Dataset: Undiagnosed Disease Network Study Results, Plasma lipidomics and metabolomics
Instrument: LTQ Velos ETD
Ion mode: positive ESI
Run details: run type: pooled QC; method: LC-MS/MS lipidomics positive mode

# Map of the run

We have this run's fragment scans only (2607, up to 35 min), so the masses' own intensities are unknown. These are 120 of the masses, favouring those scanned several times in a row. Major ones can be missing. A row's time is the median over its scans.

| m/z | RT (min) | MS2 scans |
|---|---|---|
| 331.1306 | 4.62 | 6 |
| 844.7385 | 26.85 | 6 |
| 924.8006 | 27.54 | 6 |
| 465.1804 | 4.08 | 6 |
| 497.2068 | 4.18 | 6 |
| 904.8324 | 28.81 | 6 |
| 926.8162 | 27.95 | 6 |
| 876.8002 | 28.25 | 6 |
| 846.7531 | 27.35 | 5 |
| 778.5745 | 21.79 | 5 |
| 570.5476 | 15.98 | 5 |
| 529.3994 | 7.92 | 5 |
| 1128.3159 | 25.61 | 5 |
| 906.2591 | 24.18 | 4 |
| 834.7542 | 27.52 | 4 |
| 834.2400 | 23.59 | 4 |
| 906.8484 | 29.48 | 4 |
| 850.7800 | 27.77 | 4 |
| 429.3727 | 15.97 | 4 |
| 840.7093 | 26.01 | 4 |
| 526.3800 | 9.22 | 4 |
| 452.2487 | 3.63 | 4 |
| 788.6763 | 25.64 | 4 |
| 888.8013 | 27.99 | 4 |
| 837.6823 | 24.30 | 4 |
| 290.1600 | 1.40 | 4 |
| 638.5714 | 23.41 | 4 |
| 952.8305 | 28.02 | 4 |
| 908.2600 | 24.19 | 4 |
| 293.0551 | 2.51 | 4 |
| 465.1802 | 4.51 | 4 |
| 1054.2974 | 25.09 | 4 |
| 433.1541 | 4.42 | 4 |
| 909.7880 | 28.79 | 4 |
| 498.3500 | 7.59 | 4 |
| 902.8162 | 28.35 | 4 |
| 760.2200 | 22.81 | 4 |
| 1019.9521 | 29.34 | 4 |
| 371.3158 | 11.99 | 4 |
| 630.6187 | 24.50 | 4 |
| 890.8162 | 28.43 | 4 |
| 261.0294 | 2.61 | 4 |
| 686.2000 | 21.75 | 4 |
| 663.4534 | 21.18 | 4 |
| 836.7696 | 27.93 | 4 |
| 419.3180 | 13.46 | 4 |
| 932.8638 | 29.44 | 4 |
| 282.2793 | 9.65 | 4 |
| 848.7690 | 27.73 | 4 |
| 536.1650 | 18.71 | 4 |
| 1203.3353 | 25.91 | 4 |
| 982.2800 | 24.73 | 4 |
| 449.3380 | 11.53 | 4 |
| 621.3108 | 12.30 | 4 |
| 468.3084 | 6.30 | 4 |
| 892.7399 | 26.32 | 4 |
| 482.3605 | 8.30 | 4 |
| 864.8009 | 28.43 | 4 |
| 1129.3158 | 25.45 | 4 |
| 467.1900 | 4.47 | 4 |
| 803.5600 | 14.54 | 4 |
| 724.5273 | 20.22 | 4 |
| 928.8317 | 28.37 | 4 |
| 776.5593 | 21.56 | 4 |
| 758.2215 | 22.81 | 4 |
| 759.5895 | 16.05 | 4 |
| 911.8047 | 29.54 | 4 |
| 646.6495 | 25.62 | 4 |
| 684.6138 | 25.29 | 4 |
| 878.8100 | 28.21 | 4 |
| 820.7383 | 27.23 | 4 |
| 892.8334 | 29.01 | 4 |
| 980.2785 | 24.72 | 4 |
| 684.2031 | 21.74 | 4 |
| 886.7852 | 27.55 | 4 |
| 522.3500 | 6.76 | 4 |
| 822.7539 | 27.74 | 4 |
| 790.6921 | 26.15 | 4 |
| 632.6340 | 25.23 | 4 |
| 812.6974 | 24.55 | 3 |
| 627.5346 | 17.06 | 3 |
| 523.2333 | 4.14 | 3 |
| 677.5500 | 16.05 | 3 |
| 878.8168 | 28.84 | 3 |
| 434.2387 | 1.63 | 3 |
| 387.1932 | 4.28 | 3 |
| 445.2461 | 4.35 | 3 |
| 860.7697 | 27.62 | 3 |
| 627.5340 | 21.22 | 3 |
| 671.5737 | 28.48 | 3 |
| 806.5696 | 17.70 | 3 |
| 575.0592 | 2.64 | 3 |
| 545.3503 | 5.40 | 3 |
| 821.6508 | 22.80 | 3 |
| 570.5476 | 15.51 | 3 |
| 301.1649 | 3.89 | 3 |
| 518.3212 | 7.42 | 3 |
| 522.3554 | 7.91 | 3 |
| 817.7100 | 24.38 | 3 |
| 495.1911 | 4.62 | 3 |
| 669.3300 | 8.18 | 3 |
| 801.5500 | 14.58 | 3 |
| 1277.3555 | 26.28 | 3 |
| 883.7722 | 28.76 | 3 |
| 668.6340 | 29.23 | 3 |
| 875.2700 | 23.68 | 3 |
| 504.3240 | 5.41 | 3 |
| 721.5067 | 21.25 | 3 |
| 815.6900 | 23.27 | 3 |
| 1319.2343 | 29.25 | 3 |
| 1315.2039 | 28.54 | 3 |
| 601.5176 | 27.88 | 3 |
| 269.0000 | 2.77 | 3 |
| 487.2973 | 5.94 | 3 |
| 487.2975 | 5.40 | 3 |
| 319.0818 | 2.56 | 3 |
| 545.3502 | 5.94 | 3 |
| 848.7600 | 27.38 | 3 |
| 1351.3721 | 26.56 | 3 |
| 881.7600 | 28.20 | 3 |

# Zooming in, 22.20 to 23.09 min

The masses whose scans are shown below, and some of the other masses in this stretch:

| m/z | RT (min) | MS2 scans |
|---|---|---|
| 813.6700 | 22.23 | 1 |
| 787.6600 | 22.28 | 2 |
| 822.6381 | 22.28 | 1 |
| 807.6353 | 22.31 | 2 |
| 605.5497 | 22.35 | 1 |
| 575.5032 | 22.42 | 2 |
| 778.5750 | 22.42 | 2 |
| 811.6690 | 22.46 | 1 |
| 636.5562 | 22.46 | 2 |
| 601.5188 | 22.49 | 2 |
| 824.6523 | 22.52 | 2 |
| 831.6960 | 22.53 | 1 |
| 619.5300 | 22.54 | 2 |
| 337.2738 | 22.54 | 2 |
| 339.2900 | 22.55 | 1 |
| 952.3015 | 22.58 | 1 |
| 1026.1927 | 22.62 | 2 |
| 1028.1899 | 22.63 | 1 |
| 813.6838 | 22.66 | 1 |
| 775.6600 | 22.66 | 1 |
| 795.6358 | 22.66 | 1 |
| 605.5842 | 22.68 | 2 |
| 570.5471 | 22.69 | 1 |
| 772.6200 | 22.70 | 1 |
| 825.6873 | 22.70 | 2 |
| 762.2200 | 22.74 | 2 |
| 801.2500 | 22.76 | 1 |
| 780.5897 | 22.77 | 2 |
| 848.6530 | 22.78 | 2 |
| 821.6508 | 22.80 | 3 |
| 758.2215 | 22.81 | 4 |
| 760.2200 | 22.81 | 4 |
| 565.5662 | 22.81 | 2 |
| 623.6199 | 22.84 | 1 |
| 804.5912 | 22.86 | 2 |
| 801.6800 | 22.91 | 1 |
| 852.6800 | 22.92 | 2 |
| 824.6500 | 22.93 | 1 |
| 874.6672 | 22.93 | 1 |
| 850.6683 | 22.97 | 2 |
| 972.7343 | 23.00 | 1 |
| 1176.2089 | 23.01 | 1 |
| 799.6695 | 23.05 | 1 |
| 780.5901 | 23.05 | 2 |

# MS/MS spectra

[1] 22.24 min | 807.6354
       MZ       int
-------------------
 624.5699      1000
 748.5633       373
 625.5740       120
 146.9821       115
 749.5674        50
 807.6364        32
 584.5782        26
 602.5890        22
Tentatively the lipid SM 40:2;O2 (C45H89N2O6P, [M+Na]+). Confidence 0.51.
Peaks: 146.9821: C2H5NaO4P+ | 748.5633: C42H80NNaO6P+ | 807.6364: C45H89N2NaO6P+ (precursor)

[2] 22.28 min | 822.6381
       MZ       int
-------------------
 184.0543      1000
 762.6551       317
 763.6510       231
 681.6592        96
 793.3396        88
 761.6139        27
Tentative composition C48H89NO7P+. A better scan would help confirm this. Much of the strong signal is not assigned to this ion.

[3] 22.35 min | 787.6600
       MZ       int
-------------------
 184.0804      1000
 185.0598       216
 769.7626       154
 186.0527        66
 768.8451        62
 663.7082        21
Tentative composition C45H90N2O6P+. The selected precursor is its M+2 isotope peak.

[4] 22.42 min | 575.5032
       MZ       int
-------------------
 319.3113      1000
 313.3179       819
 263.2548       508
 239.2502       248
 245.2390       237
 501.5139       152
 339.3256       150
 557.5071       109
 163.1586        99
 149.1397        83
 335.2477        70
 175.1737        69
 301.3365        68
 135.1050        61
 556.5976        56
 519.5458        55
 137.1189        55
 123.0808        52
Tentative composition C37H67O4+. A better scan would help confirm this.

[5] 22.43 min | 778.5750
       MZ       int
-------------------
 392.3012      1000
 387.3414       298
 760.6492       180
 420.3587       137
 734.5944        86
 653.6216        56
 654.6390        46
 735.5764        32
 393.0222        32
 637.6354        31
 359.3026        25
Composition C45H81NO7P+; not identified further. A better scan would help confirm this.

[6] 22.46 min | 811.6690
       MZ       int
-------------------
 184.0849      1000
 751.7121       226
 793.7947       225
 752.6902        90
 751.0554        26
Probably SM 42:3;O2, C47H91N2O6P, as [M+H]+. A better scan would help confirm this. Confidence 0.84.
Peaks: 184.0849: C8H12N2O3+•

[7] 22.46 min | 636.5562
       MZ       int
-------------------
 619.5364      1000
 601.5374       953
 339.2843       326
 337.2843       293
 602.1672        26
Composition C39H74NO5+; not identified further. A better scan would help confirm this.

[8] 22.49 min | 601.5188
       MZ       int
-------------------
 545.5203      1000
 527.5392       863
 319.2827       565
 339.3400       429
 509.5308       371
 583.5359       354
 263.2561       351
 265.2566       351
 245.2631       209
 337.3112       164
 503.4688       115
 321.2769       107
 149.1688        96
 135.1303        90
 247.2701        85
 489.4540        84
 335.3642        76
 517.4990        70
Tentative composition C39H69O4+. A better scan would help confirm this.

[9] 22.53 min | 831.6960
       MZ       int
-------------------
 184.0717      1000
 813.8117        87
Tentative composition C47H96N2O7P+.

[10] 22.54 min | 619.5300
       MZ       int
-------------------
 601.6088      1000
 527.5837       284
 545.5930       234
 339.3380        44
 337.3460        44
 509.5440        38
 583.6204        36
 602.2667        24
Reads as inorganic or metal-containing ion. Confidence 0.80.

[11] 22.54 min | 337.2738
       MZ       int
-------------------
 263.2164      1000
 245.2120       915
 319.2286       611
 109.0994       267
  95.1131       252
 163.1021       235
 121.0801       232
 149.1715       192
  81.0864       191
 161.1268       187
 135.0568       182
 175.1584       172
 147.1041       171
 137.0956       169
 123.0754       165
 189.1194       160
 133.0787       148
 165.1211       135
Tentative composition C21H37O3+.

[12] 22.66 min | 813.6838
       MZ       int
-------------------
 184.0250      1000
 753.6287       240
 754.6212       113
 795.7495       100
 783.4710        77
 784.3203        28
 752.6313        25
Tentative composition C47H94N2O6P+. A better scan would help confirm this.

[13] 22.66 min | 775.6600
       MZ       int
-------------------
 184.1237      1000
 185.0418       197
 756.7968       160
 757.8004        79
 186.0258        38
Tentative composition C44H90N2O6P+. The selected precursor is its M+2 isotope peak.

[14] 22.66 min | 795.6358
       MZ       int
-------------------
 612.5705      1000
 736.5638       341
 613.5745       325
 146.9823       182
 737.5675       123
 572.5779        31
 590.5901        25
Likely formula C44H89N2O6P ([M+Na]+, ion C44H89N2NaO6P+). Confidence 0.78. Class: Sphingolipids.
Peaks: 146.9823: C2H5NaO4P+ | 736.5638: C41H80NNaO6P+

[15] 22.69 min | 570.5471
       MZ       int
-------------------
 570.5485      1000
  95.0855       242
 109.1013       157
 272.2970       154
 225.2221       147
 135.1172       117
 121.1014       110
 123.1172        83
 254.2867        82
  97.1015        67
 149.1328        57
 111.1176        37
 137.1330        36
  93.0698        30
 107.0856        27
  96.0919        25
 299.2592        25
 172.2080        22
Tentative composition C35H72NO4+. A better scan would help confirm this. Confidence 0.77.
Peaks: 93.0698: C7H9+ | 95.0855: C7H11+ | 97.1015: C7H13+ | 107.0856: C8H11+ | 109.1013: C8H13+ | 111.1176: C8H15+ | 121.1014: C9H13+ | 123.1172: C9H15+ | 135.1172: C10H15+ | 137.1330: C10H17+ | 149.1328: C11H17+ | 225.2221: C15H29O+ | 299.2592: C18H35O3+ | 570.5485: C35H72NO4+ (precursor)

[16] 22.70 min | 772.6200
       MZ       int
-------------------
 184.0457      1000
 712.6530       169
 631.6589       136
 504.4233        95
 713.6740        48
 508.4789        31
Tentative composition C44H87NO7P+.

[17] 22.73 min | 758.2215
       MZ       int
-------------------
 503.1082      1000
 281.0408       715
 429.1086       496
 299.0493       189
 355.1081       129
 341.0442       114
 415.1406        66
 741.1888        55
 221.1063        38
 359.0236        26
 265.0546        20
Reads as siloxane background ion. A better scan would help confirm this. Confidence 0.93.

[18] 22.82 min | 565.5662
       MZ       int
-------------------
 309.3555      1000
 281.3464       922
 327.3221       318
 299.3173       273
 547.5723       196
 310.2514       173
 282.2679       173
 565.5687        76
Composition C36H73N2O2+; not identified further. A better scan would help confirm this. Much of the strong signal is not assigned to this ion.

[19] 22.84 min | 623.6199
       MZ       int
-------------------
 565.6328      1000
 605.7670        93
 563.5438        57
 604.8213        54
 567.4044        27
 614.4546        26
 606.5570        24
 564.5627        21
Reads as inorganic or metal-containing ion. A better scan would help confirm this. Confidence 0.78.

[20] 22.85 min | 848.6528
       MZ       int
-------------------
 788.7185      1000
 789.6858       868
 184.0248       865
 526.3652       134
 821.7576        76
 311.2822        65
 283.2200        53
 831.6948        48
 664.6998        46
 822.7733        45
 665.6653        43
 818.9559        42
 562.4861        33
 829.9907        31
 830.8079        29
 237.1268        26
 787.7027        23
Composition C50H91NO7P+; not identified further. A better scan would help confirm this.

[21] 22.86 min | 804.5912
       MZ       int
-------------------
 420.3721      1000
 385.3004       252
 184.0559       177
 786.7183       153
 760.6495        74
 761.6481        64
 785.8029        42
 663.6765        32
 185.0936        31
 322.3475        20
Composition C47H83NO7P+; not identified further. Confidence 0.97. Class: Glycerophospholipids. A better scan would help confirm this.

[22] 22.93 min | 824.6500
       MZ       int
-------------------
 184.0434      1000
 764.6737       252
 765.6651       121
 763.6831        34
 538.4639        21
Tentative composition C48H91NO7P+. Confidence 0.61.

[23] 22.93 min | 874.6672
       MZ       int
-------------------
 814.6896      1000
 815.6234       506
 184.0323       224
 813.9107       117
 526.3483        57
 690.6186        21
Tentative composition C52H93NO7P+. A better scan would help confirm this.

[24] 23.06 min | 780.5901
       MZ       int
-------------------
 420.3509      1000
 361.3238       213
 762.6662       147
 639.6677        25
Probably PE 40:3, C45H84NO8P, as [M+H-H2O]+. A better scan would help confirm this. Confidence 0.73.

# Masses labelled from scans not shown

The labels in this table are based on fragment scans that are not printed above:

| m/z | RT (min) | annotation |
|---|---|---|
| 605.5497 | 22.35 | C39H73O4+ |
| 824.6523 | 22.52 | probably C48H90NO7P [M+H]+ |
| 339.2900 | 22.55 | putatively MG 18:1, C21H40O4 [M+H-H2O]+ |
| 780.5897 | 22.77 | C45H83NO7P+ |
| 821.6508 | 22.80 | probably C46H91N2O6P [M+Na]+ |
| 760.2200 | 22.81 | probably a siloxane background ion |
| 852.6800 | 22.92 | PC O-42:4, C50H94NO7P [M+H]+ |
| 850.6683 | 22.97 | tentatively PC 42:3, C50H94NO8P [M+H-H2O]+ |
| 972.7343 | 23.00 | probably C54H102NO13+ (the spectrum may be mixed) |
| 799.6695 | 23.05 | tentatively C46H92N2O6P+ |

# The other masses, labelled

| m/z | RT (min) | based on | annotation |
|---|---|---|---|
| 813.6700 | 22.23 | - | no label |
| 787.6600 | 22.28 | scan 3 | perhaps an isotope peak of C45H90N2O6P+ |
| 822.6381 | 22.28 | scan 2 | tentatively C48H89NO7P+ (the spectrum may be mixed) |
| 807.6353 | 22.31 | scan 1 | tentatively SM 40:2;O2, C45H89N2O6P [M+Na]+ |
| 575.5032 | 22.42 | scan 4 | tentatively C37H67O4+ |
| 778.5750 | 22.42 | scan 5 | probably C45H81NO7P+ |
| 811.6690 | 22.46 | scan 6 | likely SM 42:3;O2, C47H91N2O6P [M+H]+ |
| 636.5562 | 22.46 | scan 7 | probably C39H74NO5+ |
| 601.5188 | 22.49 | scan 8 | tentatively C39H69O4+ |
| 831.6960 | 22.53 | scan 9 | tentatively C47H96N2O7P+ |
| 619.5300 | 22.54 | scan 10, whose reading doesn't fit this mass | no label |
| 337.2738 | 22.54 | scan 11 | tentatively C21H37O3+ |
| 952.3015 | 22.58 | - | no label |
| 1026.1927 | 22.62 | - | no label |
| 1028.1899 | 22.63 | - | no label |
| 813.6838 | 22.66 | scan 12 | tentatively C47H94N2O6P+ |
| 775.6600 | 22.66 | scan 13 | perhaps an isotope peak of C44H90N2O6P+ |
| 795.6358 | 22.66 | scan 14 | probably C44H89N2O6P [M+Na]+ |
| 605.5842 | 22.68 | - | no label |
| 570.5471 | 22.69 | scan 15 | tentatively C35H72NO4+ |
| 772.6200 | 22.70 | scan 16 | tentatively C44H87NO7P+ |
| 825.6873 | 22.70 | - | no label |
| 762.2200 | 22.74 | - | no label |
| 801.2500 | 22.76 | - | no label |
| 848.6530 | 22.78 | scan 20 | probably C50H91NO7P+ |
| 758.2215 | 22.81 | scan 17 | probably a siloxane background ion |
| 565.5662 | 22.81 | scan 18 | probably C36H73N2O2+ (the spectrum may be mixed) |
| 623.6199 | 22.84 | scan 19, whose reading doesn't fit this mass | no label |
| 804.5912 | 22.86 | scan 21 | probably C47H83NO7P+ |
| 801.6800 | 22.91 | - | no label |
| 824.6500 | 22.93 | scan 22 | tentatively C48H91NO7P+ |
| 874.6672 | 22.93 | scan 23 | tentatively C52H93NO7P+ |
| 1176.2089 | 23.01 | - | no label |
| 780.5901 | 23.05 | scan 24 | likely PE 40:3, C45H84NO8P [M+H-H2O]+ |